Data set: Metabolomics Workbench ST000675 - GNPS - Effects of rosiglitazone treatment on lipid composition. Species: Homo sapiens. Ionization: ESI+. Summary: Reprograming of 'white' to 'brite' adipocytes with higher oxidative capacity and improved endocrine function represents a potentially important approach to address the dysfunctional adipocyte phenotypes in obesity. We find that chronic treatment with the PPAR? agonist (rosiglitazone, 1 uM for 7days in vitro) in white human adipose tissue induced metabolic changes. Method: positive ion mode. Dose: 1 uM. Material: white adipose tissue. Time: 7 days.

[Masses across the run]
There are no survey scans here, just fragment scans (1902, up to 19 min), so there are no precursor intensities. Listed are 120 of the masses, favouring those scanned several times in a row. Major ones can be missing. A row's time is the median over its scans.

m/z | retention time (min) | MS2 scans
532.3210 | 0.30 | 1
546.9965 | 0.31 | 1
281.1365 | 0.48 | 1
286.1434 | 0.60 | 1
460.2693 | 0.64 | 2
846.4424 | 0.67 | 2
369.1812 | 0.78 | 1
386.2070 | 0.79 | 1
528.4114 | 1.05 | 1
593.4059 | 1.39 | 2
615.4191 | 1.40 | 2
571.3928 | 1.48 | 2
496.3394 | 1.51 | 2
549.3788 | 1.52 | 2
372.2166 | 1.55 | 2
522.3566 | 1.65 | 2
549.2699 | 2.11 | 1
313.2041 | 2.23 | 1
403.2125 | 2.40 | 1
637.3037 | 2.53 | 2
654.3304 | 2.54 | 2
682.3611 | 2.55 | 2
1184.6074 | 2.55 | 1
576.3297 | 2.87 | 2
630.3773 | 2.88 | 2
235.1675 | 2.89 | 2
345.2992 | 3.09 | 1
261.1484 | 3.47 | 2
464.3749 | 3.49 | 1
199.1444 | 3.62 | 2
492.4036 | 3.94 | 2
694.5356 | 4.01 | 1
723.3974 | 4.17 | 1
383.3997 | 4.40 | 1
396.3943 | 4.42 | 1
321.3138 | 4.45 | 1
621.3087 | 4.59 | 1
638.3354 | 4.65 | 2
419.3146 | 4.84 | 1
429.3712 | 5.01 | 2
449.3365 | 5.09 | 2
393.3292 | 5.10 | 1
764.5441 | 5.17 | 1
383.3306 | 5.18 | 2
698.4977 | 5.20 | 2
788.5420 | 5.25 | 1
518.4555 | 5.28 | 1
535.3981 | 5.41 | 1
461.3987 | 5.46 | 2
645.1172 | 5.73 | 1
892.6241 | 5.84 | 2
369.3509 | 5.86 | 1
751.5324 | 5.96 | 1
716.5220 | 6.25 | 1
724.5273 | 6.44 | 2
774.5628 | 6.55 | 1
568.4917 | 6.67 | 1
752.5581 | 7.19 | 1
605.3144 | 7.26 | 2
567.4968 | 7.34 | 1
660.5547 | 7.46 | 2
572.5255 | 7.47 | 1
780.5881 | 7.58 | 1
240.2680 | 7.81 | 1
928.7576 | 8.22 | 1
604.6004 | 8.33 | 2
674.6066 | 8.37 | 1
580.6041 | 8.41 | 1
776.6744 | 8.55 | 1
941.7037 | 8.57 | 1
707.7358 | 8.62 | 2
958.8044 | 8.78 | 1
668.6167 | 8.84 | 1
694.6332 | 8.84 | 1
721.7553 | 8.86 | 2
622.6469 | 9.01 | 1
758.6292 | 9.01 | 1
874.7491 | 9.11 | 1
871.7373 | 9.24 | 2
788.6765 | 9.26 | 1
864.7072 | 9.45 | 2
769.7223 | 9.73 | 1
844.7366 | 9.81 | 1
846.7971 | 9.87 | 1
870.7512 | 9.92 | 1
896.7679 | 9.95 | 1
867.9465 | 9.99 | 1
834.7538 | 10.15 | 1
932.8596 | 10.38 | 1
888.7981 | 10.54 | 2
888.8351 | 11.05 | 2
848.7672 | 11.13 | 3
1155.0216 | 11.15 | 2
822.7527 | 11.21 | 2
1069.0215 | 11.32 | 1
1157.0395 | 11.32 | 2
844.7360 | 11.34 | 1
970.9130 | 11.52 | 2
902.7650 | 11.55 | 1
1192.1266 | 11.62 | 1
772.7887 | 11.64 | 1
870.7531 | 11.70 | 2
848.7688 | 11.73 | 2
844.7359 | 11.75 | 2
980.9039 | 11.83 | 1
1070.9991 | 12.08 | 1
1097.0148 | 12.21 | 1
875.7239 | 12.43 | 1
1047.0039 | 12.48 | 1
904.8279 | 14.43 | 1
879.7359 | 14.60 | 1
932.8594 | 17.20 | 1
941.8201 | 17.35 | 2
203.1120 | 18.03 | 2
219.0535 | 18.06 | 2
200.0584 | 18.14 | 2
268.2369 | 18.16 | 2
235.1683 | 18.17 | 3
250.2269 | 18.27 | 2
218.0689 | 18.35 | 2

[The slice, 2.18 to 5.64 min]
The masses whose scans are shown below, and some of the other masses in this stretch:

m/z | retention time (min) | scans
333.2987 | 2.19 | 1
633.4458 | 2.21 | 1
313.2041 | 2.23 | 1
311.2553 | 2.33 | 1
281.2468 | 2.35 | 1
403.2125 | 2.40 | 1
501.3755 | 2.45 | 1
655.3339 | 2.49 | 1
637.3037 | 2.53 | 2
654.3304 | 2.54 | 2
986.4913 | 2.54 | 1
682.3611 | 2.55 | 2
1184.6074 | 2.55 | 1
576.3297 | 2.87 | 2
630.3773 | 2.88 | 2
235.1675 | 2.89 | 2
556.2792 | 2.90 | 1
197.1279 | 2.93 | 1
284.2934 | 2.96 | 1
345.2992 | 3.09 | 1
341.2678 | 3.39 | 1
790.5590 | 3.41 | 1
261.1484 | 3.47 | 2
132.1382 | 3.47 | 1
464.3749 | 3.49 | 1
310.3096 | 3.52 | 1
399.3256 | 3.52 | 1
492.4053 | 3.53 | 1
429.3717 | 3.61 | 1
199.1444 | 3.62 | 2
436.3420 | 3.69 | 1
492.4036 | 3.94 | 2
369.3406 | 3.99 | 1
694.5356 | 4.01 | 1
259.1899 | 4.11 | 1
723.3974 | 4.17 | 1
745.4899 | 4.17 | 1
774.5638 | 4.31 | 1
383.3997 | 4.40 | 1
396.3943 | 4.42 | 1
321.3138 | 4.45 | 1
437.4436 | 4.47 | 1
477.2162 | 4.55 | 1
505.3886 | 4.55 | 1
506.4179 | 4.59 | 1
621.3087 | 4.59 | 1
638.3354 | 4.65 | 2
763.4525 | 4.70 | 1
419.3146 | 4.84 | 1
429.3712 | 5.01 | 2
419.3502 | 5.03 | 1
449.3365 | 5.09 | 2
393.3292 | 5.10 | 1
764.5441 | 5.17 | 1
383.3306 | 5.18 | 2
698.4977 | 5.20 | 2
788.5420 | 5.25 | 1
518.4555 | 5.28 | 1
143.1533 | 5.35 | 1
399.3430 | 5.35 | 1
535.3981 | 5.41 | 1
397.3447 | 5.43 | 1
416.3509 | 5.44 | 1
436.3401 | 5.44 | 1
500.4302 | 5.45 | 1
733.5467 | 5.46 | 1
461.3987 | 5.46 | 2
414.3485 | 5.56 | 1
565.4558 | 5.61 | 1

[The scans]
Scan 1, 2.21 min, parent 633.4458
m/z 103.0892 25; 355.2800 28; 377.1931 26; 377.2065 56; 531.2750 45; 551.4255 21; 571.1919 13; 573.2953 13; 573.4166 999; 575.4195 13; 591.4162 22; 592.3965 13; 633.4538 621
Best ion formula, uncertain: C36H66KO6+. This ion alone may not settle the call. Some main peaks are unassigned, so the spectrum may be mixed.

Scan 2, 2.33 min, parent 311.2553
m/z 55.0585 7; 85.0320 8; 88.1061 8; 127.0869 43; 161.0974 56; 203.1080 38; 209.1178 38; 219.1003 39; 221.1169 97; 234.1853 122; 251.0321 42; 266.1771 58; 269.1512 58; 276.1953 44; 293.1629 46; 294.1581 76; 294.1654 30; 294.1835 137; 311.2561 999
Ion formula C17H36NaO3+; adduct and structure open. This ion alone may not settle the call.

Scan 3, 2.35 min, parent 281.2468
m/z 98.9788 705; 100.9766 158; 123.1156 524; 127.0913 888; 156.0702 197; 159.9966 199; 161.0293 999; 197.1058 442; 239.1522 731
Best ion formula, uncertain: C18H33O2+. A better scan would help confirm this.

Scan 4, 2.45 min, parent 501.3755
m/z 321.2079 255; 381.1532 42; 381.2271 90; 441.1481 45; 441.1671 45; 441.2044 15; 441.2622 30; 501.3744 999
Ion formula C26H54NaO7+; adduct and structure open. This ion alone may not settle the call.

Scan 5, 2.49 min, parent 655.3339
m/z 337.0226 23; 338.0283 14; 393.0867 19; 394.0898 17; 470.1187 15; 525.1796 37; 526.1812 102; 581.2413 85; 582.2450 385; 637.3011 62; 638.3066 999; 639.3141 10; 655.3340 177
Best ion formula, uncertain: C33H54NO8P2+. What was isolated is the M+1 isotope of that ion.

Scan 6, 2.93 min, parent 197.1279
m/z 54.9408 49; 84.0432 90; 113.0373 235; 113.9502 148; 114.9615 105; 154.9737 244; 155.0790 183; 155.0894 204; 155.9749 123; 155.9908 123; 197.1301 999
Best ion formula, uncertain: C10H17N2O2+. The call may need more than this one scan.

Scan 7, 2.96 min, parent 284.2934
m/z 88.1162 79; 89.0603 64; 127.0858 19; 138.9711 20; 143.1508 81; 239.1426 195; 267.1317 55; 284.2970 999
Best ion formula, uncertain: C18H38NO+.

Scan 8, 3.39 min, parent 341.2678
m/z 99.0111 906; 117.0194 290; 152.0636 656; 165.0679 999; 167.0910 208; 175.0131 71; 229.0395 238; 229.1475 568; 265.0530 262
C20H37O4+; most likely C20H36O4 as [M+H]+. No structure assigned.

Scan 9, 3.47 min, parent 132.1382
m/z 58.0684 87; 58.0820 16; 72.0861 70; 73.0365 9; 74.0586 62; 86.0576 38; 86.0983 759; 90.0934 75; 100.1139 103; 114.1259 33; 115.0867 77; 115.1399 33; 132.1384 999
Ion formula C7H18NO+; adduct and structure open. A better scan would help confirm this.

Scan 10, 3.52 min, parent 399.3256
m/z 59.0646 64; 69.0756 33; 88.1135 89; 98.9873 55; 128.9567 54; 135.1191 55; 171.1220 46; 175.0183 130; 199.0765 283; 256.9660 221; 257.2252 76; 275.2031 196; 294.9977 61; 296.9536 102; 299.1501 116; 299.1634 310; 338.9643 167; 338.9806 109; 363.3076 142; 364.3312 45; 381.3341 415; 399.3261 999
Neutral losses: 2 H2O to 363.3076.

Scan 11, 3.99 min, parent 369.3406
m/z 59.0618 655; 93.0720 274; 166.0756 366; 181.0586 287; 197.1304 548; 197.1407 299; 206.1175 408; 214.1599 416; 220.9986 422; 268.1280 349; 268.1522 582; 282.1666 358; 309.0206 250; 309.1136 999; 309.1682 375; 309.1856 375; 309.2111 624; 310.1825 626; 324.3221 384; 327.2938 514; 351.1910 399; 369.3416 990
Neutral losses: C3H6 to 327.2938, CH3NO to 324.3221.

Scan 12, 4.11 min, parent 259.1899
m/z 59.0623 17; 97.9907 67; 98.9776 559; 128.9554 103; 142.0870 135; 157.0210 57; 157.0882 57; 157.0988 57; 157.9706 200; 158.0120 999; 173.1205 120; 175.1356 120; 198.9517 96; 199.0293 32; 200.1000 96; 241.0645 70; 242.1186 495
Best ion formula, uncertain: C14H27O4+. May be an in-source fragment. Some main peaks are unassigned, so the spectrum may be mixed.

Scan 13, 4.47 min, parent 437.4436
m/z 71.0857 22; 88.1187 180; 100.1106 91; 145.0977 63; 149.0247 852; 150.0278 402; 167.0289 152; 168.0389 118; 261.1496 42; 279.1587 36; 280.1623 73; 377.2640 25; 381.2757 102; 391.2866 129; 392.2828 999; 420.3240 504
Best ion formula, uncertain: C28H57N2O+. A better scan would help confirm this.

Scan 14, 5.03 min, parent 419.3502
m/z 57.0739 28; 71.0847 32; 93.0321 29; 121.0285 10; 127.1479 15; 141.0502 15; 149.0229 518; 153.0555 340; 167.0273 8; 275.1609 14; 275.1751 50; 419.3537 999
Best ion formula, uncertain: C27H47O3+. May be an in-source fragment.

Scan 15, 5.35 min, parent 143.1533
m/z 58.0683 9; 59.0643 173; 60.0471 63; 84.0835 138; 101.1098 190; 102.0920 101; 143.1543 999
Best ion formula, uncertain: C8H19N2+. A better scan would help confirm this.

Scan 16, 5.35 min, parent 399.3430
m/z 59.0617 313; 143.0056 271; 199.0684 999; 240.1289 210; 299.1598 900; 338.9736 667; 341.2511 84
Best ion formula, uncertain: C28H45O+. What was isolated is the M+2 isotope of that ion.

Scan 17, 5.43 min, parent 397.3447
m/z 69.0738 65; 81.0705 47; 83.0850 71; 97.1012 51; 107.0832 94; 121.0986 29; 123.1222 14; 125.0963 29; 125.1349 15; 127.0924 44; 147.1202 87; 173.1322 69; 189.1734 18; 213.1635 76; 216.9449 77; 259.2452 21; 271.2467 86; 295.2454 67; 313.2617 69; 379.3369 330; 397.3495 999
C28H45O+; most likely C28H44O as [M+H]+. No structure assigned. Likely class: Steroids and steroid derivatives.
Fragment ions:
81.0705 = C6H9+
83.0850 = C6H11+
97.1012 = C7H13+
125.0963 = C8H13O+
173.1322 = C13H17+
213.1635 = C16H21+
379.3369 = C28H43+ loss of H2O
397.3495 = precursor
Candidates for C28H44O [M+H]+, with the chance of each:
ergosta-5,7,24(28)-trien-3beta-ol, C=C(CCC(C)C1CCC2C3=CC=C4CC(O)CCC4(C)C3CCC21C)C(C)C: 17%
Vitamin D2, C=C1CCC(O)CC1=CC=C1CCCC2(C)C1CCC2C(C)C=CC(C)C(C)C: 13%
CC(C)=C(C)CCC(C)C1CCC2C3=CC=C4CC(O)CCC4(C)C3CCC21C: 10%
C=C1CCC(O)CC1=CC=C1CCCC2(C)C1CCC2C(C)CCC(=C)C(C)C: 9%
C=C(C)C(C)CCC(C)C1CCC2C3=CC=C4CC(O)CCC4(C)C3CCC21C: 8%
other: 43%

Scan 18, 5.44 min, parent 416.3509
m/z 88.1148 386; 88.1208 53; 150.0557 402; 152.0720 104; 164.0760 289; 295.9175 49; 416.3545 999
Best ion formula, uncertain: C27H46NO2+.

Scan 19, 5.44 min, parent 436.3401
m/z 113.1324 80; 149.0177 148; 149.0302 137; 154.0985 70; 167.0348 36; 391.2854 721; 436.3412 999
C26H46NO4+; most likely C26H42O4 as [M+NH4]+. No structure assigned. Likely class: Benzene and substituted derivatives. A better scan would help confirm this.
Fragment ions:
113.1324 = C8H17+
167.0348 = C8H7O4+
391.2854 = C24H39O4+ loss of C2H7N
436.3412 = precursor

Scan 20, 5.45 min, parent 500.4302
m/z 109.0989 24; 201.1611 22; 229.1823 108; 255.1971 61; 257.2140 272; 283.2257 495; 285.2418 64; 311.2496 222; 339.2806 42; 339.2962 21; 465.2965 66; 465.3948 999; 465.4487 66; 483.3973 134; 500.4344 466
Ion formula C29H58NO5+; adduct and structure open. Likely class: Glycerolipids. A better scan would help confirm this.
Fragment ions:
229.1823 = C16H23N+•
255.1971 = C15H27O3+
257.2140 = C18H27N+•
283.2257 = C17H31O3+
285.2418 = C17H33O3+
465.3948 = C29H53O4+ loss of H2O + NH3
500.4344 = precursor

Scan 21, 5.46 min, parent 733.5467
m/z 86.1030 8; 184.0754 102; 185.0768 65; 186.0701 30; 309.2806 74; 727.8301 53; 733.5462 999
Best ion formula, uncertain: C39H78N2O8P+.
Fragment ions:
184.0754 = C12H10NO+
309.2806 = C20H37O2+
733.5462 = precursor

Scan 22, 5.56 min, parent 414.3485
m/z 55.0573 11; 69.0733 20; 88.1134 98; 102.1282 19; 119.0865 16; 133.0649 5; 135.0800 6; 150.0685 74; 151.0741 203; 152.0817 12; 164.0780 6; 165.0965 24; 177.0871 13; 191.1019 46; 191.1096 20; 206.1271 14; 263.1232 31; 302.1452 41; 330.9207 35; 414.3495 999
Low-mass fragments fit 152.0817 C7H10N3O+, 119.0865 C9H11+, 102.1282 C6H16N+, 88.1134 C5H14N+.

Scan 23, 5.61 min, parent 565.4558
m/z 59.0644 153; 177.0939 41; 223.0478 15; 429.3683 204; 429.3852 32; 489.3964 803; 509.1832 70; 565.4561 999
Ranked ion formulas (unconfirmed): C33H61N2O5+, score 0.21.

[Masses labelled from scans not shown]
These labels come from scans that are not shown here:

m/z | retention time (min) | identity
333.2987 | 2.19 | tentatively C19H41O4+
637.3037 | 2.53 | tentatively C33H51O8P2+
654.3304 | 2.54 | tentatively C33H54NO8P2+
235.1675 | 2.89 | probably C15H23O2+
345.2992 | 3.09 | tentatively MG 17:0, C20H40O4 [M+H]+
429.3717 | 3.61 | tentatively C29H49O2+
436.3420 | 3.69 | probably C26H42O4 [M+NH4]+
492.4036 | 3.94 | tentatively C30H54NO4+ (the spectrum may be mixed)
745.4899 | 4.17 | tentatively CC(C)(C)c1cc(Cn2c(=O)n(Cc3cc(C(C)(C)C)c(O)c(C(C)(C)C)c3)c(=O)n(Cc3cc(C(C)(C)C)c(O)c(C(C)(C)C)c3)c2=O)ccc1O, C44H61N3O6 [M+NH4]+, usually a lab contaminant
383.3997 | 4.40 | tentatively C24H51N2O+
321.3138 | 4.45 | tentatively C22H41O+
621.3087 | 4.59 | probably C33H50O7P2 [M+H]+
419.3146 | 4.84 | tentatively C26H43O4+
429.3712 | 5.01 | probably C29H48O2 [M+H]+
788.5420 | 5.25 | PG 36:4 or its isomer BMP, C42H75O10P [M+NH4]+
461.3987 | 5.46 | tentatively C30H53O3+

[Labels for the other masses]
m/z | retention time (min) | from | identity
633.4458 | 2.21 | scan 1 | tentatively C36H66KO6+ (the spectrum may be mixed)
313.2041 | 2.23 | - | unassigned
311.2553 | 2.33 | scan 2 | probably C17H36NaO3+
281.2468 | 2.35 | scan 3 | tentatively C18H33O2+
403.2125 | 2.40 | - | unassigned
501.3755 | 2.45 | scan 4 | probably C26H54NaO7+
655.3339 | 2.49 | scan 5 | perhaps an isotope peak of C33H54NO8P2+
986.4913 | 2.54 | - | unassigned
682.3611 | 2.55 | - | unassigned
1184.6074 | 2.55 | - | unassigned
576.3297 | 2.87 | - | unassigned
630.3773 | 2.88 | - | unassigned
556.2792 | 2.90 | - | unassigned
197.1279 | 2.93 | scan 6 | tentatively C10H17N2O2+
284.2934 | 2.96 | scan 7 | tentatively C18H38NO+
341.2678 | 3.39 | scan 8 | probably C20H36O4 [M+H]+
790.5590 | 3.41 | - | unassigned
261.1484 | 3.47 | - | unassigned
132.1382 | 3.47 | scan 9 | probably C7H18NO+
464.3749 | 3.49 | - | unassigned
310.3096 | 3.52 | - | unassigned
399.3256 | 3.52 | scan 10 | unassigned
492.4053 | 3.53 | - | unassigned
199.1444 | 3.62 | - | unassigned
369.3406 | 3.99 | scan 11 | unassigned
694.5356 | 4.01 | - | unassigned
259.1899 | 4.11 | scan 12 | tentatively C14H27O4+ (the spectrum may be mixed)
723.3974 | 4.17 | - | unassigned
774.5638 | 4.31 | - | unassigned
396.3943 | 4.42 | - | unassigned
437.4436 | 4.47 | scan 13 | tentatively C28H57N2O+
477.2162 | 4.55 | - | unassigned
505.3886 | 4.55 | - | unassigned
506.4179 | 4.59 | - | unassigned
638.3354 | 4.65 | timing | probably [M+NH4]+ of the molecule that gives 621.3087 (C33H50O7P2)
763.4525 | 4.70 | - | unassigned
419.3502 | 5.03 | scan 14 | tentatively C27H47O3+
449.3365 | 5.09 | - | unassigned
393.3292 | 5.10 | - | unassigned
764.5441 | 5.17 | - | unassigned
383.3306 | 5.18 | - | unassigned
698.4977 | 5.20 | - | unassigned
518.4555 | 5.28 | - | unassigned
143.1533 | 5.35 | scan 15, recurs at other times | tentatively C8H19N2+ (perhaps background, or a peak's tail)
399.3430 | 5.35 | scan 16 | perhaps an isotope peak of C28H45O+
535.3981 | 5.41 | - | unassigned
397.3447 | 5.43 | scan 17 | probably C28H44O [M+H]+
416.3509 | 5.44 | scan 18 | tentatively C27H46NO2+
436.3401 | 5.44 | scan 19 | probably C26H42O4 [M+NH4]+
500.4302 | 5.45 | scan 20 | probably C29H58NO5+
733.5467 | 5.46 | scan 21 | tentatively C39H78N2O8P+
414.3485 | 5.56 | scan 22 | unassigned
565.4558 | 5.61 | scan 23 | unassigned

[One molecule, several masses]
- At 4.59 min, 2 masses probably come from one molecule, C33H50O7P2: 621.3087 [M+H]+ and 638.3354 [M+NH4]+.